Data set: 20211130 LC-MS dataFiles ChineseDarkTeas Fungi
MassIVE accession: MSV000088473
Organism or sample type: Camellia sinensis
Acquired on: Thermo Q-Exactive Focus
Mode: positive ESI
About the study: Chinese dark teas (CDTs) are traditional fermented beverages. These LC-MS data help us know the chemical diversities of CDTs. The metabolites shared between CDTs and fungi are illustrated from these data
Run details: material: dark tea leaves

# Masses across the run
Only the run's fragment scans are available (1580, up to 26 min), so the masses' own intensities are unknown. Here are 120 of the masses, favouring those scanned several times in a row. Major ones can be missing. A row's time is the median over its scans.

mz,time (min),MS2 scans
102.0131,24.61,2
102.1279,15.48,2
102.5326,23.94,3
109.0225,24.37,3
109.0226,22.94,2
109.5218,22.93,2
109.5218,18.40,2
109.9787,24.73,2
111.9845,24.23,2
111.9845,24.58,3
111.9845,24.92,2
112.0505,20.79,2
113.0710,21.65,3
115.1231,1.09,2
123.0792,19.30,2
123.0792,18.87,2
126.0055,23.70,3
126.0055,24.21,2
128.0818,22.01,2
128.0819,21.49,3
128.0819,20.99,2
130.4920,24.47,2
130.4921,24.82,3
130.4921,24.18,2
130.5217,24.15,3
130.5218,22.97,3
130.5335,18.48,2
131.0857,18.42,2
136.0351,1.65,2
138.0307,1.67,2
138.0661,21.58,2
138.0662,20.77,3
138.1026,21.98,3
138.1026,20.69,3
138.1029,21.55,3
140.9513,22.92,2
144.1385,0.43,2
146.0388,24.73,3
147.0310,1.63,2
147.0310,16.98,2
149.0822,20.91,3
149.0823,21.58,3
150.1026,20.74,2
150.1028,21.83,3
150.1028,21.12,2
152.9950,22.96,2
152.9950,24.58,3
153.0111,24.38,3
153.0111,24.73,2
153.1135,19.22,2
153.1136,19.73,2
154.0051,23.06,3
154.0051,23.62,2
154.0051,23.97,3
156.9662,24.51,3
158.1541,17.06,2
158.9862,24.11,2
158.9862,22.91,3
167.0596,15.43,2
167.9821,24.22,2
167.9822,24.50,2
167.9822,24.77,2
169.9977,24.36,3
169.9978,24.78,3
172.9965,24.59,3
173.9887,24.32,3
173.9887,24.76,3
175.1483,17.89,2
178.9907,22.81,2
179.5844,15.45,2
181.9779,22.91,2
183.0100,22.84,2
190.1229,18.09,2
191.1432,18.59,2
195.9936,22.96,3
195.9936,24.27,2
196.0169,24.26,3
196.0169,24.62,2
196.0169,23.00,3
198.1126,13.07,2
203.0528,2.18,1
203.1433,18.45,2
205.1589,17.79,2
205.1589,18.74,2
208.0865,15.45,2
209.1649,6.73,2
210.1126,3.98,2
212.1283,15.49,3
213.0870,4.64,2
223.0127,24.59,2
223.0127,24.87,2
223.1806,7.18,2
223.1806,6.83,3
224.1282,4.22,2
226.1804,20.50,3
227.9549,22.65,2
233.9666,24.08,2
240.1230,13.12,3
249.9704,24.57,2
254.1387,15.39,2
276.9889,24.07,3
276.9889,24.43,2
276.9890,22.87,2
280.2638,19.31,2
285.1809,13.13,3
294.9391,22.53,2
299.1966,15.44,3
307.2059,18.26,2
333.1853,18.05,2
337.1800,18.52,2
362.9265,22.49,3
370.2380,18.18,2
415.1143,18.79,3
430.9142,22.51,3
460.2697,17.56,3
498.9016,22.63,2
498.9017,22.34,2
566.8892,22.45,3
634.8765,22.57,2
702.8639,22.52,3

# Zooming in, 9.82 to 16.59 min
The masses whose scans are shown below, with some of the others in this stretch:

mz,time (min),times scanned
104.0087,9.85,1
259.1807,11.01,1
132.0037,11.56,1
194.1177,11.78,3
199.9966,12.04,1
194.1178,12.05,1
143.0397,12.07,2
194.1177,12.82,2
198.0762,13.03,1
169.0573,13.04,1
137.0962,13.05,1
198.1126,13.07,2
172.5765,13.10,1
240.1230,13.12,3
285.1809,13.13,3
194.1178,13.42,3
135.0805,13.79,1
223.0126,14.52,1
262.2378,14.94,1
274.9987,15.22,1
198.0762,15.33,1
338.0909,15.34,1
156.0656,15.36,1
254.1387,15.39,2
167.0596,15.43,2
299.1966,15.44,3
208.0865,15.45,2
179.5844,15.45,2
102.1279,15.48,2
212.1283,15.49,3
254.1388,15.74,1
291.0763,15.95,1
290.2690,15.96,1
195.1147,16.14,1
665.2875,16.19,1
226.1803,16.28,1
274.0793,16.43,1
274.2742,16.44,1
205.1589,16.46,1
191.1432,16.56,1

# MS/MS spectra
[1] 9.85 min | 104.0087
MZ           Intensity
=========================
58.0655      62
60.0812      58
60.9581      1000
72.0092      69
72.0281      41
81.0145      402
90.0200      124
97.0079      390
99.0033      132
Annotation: Not annotated.

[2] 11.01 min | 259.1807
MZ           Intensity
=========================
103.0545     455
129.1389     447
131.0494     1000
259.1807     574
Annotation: Likely formula C16H22N2O ([M+H]+, ion C16H23N2O+). Estimated probability 0.99. Class: Cinnamic acids and derivatives.
Possible structures for C16H22N2O [M+H]+ (probability):
  CC1CN(C(=O)C=Cc2ccccc2)C(C)CN1C: 35%
  not listed: 65%
Annotated peaks:
  103.0545 C8H7+
  129.1389 C7H17N2+
  131.0494 C9H7O+
  259.1807 precursor

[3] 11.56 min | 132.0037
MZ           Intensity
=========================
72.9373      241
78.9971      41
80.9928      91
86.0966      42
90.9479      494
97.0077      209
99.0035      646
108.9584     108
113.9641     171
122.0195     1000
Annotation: Likely inorganic or metal-containing ion. This scan alone may not settle the call. Estimated probability 0.78.

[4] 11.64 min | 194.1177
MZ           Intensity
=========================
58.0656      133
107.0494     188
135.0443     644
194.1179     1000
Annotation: Likely formula C11H16NO2 ([M]+, ion C11H16NO2+). Estimated probability 0.87.
Possible structures for C11H16NO2 [M]+ (probability):
  (4-carboxyphenyl)methyl-trimethylazanium, C[N+](C)(C)Cc1ccc(C(=O)O)cc1: 52%
  (3-carboxyphenyl)methyl-trimethylazanium, C[N+](C)(C)Cc1cccc(C(=O)O)c1: 6%
  not listed: 42%
Annotated peaks:
  58.0656 C3H8N+
  107.0494 C7H7O+
  135.0443 C8H7O2+
  194.1179 precursor

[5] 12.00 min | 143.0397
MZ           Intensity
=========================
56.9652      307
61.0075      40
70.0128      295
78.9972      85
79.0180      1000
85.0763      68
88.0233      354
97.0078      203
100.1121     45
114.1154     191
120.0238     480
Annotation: No annotation.

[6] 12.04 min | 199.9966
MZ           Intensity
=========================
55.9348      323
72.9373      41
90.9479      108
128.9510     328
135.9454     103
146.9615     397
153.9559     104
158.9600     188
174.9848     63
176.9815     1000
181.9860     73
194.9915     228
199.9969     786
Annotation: Likely inorganic or metal-containing ion. Estimated probability 0.80.

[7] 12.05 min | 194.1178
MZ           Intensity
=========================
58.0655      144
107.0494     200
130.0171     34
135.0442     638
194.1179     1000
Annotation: Likely formula C11H16NO2 ([M]+, ion C11H16NO2+). Estimated probability 0.87.
Possible structures for C11H16NO2 [M]+ (probability):
  (4-carboxyphenyl)methyl-trimethylazanium, C[N+](C)(C)Cc1ccc(C(=O)O)cc1: 52%
  (3-carboxyphenyl)methyl-trimethylazanium, C[N+](C)(C)Cc1cccc(C(=O)O)c1: 6%
  not listed: 42%
Annotated peaks:
  58.0655 C3H8N+
  107.0494 C7H7O+
  135.0442 C8H7O2+
  194.1179 precursor

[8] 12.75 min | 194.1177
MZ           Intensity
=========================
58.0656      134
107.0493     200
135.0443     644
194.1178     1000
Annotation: Likely formula C11H16NO2 ([M]+, ion C11H16NO2+). Estimated probability 0.88.
Possible structures for C11H16NO2 [M]+ (probability):
  (4-carboxyphenyl)methyl-trimethylazanium, C[N+](C)(C)Cc1ccc(C(=O)O)cc1: 52%
  (3-carboxyphenyl)methyl-trimethylazanium, C[N+](C)(C)Cc1cccc(C(=O)O)c1: 6%
  not listed: 42%
Annotated peaks:
  58.0656 C3H8N+
  107.0493 C7H7O+
  135.0443 C8H7O2+
  194.1178 precursor

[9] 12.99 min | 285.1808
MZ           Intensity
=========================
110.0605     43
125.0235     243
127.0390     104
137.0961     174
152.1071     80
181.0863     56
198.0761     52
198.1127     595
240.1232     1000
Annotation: Ion formula probably C14H25N2O4+. Estimated probability 0.70.
Annotated peaks:
  110.0605 C6H8NO+
  125.0235 C6H5O3+
  127.0390 C6H7O3+
  137.0961 C9H13O+
  152.1071 C9H14NO+
  181.0863 C10H13O3+
  198.0761 C9H12NO4+
  198.1127 C10H16NO3+
  240.1232 C12H18NO4+

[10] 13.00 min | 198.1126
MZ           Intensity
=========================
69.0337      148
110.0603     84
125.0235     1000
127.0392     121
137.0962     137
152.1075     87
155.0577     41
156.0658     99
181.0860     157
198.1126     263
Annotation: Ion formula C10H16NO3+; adduct and structure open. Estimated probability 1.00. Class: Pyrans. May be an in-source fragment.
Annotated peaks:
  69.0337 C4H5O+
  110.0603 C6H8NO+
  125.0235 C6H5O3+
  127.0392 C6H7O3+
  137.0962 C9H13O+
  152.1075 C9H14NO+
  156.0658 C7H10NO3+
  181.0860 C10H13O3+
  198.1126 precursor

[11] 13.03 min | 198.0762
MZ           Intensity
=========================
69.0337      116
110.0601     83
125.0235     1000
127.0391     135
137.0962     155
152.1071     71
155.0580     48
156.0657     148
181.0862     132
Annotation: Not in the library, but it fragments like N-[1-(4-methoxy-6-oxopyran-2-yl)-2-methylpropyl]acetamide (COc1cc(C(NC(C)=O)C(C)C)oc(=O)c1) offset by -42.0470 = -C3H6. So [M+H]+ of C9H11NO4. The formula is firmer than the structure.
Annotated peaks:
  69.0337 C4H5O+
  110.0601 C6H8NO+
  125.0235 C6H5O3+
  127.0391 C6H7O3+
  156.0657 C7H10NO3+

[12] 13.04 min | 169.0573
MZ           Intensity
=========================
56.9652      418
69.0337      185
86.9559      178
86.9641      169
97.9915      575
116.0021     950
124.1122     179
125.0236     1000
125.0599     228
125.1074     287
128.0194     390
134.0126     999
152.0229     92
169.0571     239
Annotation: By mass alone: 69.0337 C4H5O+.

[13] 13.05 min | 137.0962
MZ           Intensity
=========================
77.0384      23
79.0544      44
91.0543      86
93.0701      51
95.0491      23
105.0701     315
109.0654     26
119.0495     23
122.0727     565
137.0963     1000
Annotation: Ion formula C9H13O+; adduct and structure open. Estimated probability 1.00. Class: Phenol ethers. May be an in-source fragment.
Annotated peaks:
  77.0384 C6H5+
  79.0544 C6H7+
  91.0543 C7H7+
  93.0701 C7H9+
  95.0491 C6H7O+
  105.0701 C8H9+
  109.0654 C7H9O+
  122.0727 C8H10O+•
  137.0963 precursor

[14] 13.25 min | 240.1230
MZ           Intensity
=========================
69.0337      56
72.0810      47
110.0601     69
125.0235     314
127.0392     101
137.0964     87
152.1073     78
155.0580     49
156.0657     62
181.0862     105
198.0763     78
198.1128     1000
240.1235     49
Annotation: C12H17NO4, seen as [M+H]+. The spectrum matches N-[1-(4-methoxy-6-oxopyran-2-yl)-2-methylpropyl]acetamide, COc1cc(C(NC(C)=O)C(C)C)oc(=O)c1 (MSI level 2). Isomers are not excluded. Class: Pyrans.
Annotated peaks:
  69.0337 C4H5O+
  72.0810 C4H10N+
  110.0601 C6H8NO+
  125.0235 C6H5O3+ from *c1cc(OC)cc(=O)o1
  127.0392 C6H7O3+ from *c1cc(OC)cc(=O)o1
  137.0964 C9H13O+
  152.1073 C9H14NO+
  156.0657 C7H10NO3+
  181.0862 C10H13O3+ from *C(c1cc(OC)cc(=O)o1)C(C)C
  198.0763 C9H12NO4+
  198.1128 C10H16NO3+
  240.1235 precursor

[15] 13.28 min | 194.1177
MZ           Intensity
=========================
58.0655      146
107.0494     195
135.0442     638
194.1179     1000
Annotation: Likely formula C11H16NO2 ([M]+, ion C11H16NO2+). Estimated probability 0.88.
Possible structures for C11H16NO2 [M]+ (probability):
  (4-carboxyphenyl)methyl-trimethylazanium, C[N+](C)(C)Cc1ccc(C(=O)O)cc1: 52%
  (3-carboxyphenyl)methyl-trimethylazanium, C[N+](C)(C)Cc1cccc(C(=O)O)c1: 6%
  not listed: 42%
Annotated peaks:
  58.0655 C3H8N+
  107.0494 C7H7O+
  135.0442 C8H7O2+
  194.1179 precursor

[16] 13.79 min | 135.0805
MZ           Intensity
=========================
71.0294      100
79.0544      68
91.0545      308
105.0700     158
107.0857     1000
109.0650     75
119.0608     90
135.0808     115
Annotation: Likely formula C9H10O ([M+H]+, ion C9H11O+). Estimated probability 0.87. Class: Benzene and substituted derivatives.
Possible structures for C9H10O [M+H]+ (probability):
  3,4-Dimethylbenzaldehyde, Cc1ccc(C=O)cc1C: 15%
  2,4-Dimethylbenzaldehyde, Cc1ccc(C=O)c(C)c1: 7%
  3,5-Dimethylbenzaldehyde, Cc1cc(C)cc(C=O)c1: 4%
  not listed: 74%
Annotated peaks:
  79.0544 C6H7+
  91.0545 C7H7+
  105.0700 C8H9+
  107.0857 C8H11+
  109.0650 C7H9O+
  135.0808 precursor

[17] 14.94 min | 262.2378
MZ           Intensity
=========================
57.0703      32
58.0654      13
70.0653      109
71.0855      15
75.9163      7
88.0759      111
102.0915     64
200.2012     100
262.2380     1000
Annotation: Ion formula C14H32NO3+; adduct and structure open. Estimated probability 1.00. Class: Organonitrogen compounds.
Annotated peaks:
  57.0703 C4H9+
  58.0654 C3H8N+
  70.0653 C4H8N+
  71.0855 C5H11+
  88.0759 C4H10NO+
  102.0915 C5H12NO+
  200.2012 C12H26NO+
  262.2380 precursor

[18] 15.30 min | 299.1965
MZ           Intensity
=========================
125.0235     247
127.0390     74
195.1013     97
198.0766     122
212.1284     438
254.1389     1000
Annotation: Ion formula probably C15H27N2O4+. Estimated probability 0.51.
Annotated peaks:
  125.0235 C6H5O3+
  127.0390 C6H7O3+
  195.1013 C11H15O3+
  198.0766 C9H12NO4+
  212.1284 C11H18NO3+
  254.1389 C13H20NO4+

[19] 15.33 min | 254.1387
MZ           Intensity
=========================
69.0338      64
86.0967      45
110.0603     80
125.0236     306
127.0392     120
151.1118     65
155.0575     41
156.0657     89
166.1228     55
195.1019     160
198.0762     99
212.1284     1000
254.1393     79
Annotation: [M+H]+ of N-[1-(4-methoxy-6-oxopyran-2-yl)-2-methylbutyl]acetamide (C13H19NO4); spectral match. CCC(C)C(NC(C)=O)c1cc(OC)cc(=O)o1. Class: Organoheterocyclic compounds > Pyrans.
Annotated peaks:
  69.0338 C4H5O+
  86.0967 C5H12N+
  110.0603 C6H8NO+
  125.0236 C6H5O3+ from *c1cc(OC)cc(=O)o1
  127.0392 C6H7O3+ from *c1cc(OC)cc(=O)o1
  151.1118 C10H15O+
  156.0657 C7H10NO3+
  166.1228 C10H16NO+
  195.1019 C11H15O3+ from *C(c1cc(OC)cc(=O)o1)C(C)CC
  198.0762 C9H12NO4+ from *C(NC(C)=O)c1cc(OC)cc(=O)o1
  212.1284 C11H18NO3+
  254.1393 precursor

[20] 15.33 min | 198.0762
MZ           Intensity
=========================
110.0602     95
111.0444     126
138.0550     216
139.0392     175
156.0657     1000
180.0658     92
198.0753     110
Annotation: Likely formula C9H11NO4 ([M+H]+, ion C9H12NO4+). Estimated probability 0.92.
Possible structures for C9H11NO4 [M+H]+ (probability):
  N-(2,6-dihydroxy-4-methoxyphenyl)acetamide, COc1cc(O)c(NC(C)=O)c(O)c1: 31%
  not listed: 69%
Annotated peaks:
  110.0602 C6H8NO+
  111.0444 C6H7O2+
  138.0550 C7H8NO2+
  139.0392 C7H7O3+
  156.0657 C7H10NO3+
  180.0658 C9H10NO3+
  198.0753 precursor

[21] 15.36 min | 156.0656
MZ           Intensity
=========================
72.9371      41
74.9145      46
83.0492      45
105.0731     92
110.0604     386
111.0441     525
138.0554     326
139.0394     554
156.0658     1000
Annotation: Ion formula C7H10NO3+; adduct and structure open. Estimated probability 0.98.
Annotated peaks:
  83.0492 C5H7O+
  110.0604 C6H8NO+
  111.0441 C6H7O2+
  138.0554 C7H8NO2+
  139.0394 C7H7O3+
  156.0658 precursor

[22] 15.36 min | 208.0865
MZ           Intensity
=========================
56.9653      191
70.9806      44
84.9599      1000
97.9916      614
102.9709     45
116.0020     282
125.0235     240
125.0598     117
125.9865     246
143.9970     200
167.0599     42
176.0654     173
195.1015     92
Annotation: Probably not a sample metabolite as such: calcium adduct ion, CaC7H17N2ONa+. Estimated probability 0.67.

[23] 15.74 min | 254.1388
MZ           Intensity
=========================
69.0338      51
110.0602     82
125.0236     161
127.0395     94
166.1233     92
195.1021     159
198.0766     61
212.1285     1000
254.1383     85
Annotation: [M+H]+, C13H19NO4, CCC(C)C(NC(C)=O)c1cc(OC)cc(=O)o1, N-[1-(4-methoxy-6-oxopyran-2-yl)-2-methylbutyl]acetamide [level 2]. (Organoheterocyclic compounds / Pyrans).
Annotated peaks:
  69.0338 C4H5O+
  110.0602 C6H8NO+
  125.0236 C6H5O3+ from *c1cc(OC)cc(=O)o1
  127.0395 C6H7O3+ from *c1cc(OC)cc(=O)o1
  166.1233 C10H16NO+
  195.1021 C11H15O3+ from *C(c1cc(OC)cc(=O)o1)C(C)CC
  198.0766 C9H12NO4+ from *C(NC(C)=O)c1cc(OC)cc(=O)o1
  212.1285 C11H18NO3+
  254.1383 precursor

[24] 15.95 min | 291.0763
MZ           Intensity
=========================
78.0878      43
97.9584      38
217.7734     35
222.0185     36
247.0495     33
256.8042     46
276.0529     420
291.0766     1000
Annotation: Tentative formulas, best first: C9H15N4O5S+, score 0.19; C17H11N2O3+, score 0.09.

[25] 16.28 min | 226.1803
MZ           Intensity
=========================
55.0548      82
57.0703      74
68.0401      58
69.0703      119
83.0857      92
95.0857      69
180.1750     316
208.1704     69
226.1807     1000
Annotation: Ion formula C13H24NO2+; adduct and structure open. Estimated probability 0.98.
Annotated peaks:
  55.0548 C4H7+
  57.0703 C4H9+
  69.0703 C5H9+
  83.0857 C6H11+
  95.0857 C7H11+
  180.1750 C12H22N+
  208.1704 C13H22NO+
  226.1807 precursor

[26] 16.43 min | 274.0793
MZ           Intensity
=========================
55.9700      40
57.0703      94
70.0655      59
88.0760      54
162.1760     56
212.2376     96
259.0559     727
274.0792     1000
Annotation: Tentative formulas, best first: C16H14ClFN+, score 0.59. The first would be C16H13ClFN as [M+H]+. If C16H14ClFN+: assigned product ions: 70.0655 C4H8N+, 57.0703 C4H9+.

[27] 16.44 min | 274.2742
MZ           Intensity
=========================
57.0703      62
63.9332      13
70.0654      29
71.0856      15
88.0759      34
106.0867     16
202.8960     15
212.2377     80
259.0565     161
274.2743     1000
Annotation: Ion formula C16H36NO2+; adduct and structure open. Estimated probability 0.97.
Annotated peaks:
  57.0703 C4H9+
  70.0654 C4H8N+
  71.0856 C5H11+
  88.0759 C4H10NO+
  106.0867 C4H12NO2+
  212.2377 C14H30N+
  274.2743 precursor

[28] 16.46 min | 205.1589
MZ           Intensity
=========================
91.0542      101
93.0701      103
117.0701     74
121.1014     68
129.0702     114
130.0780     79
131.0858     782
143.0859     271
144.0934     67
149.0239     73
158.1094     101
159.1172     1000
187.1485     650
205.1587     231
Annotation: Ion formula C14H21O+; adduct and structure open. Estimated probability 1.00.
Annotated peaks:
  91.0542 C7H7+
  93.0701 C7H9+
  117.0701 C9H9+
  121.1014 C9H13+
  131.0858 C10H11+
  143.0859 C11H11+
  158.1094 C12H14+•
  159.1172 C12H15+
  187.1485 C14H19+
  205.1587 precursor

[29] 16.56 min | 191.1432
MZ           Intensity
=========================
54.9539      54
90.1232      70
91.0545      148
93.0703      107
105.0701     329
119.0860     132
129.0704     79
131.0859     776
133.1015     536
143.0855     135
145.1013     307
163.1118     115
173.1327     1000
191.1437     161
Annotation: Ion formula C13H19O+; adduct and structure open. Estimated probability 1.00.
Annotated peaks:
  91.0545 C7H7+
  93.0703 C7H9+
  105.0701 C8H9+
  119.0860 C9H11+
  129.0704 C10H9+
  131.0859 C10H11+
  133.1015 C10H13+
  143.0855 C11H11+
  145.1013 C11H13+
  163.1118 C11H15O+
  173.1327 C13H17+
  191.1437 precursor

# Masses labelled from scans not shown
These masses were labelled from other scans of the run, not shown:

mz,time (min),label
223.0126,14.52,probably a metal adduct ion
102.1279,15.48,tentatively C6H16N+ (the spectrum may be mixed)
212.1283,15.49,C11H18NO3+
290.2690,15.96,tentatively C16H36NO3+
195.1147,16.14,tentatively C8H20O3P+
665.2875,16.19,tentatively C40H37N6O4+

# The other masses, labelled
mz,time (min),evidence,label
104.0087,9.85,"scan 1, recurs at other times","no label (perhaps background, or a peak's tail)"
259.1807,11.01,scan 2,probably C16H22N2O [M+H]+
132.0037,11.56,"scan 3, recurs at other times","probably an inorganic or metal-containing ion (perhaps background, or a peak's tail)"
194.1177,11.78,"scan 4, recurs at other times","probably C11H16NO2 [M]+ (perhaps background, or a peak's tail)"
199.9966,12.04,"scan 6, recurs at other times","probably an inorganic or metal-containing ion (perhaps background, or a peak's tail)"
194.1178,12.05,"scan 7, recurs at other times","probably C11H16NO2 [M]+ (perhaps background, or a peak's tail)"
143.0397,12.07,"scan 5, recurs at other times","no label (perhaps background, or a peak's tail)"
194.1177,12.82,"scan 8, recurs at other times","probably C11H16NO2 [M]+ (perhaps background, or a peak's tail)"
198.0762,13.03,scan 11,probably C9H11NO4 [M+H]+
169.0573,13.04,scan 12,no label
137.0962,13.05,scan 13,C9H13O+
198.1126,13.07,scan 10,C10H16NO3+
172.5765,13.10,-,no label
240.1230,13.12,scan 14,"putatively N-[1-(4-methoxy-6-oxopyran-2-yl)-2-methylpropyl]acetamide, C12H17NO4 [M+H]+"
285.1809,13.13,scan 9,tentatively C14H25N2O4+
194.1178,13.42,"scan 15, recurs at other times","probably C11H16NO2 [M]+ (perhaps background, or a peak's tail)"
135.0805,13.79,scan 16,probably C9H10O [M+H]+
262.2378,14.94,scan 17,C14H32NO3+
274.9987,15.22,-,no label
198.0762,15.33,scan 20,probably C9H11NO4 [M+H]+
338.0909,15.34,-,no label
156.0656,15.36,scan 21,C7H10NO3+
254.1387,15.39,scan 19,"putatively N-[1-(4-methoxy-6-oxopyran-2-yl)-2-methylbutyl]acetamide, C13H19NO4 [M+H]+"
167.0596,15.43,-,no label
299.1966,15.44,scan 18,tentatively C15H27N2O4+
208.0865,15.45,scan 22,probably a calcium adduct ion
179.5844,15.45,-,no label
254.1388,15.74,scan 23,"putatively N-[1-(4-methoxy-6-oxopyran-2-yl)-2-methylbutyl]acetamide, C13H19NO4 [M+H]+"
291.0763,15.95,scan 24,no label
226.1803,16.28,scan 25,C13H24NO2+
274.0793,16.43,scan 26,no label
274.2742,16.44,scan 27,C16H36NO2+
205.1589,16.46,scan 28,C14H21O+
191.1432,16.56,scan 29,C13H19O+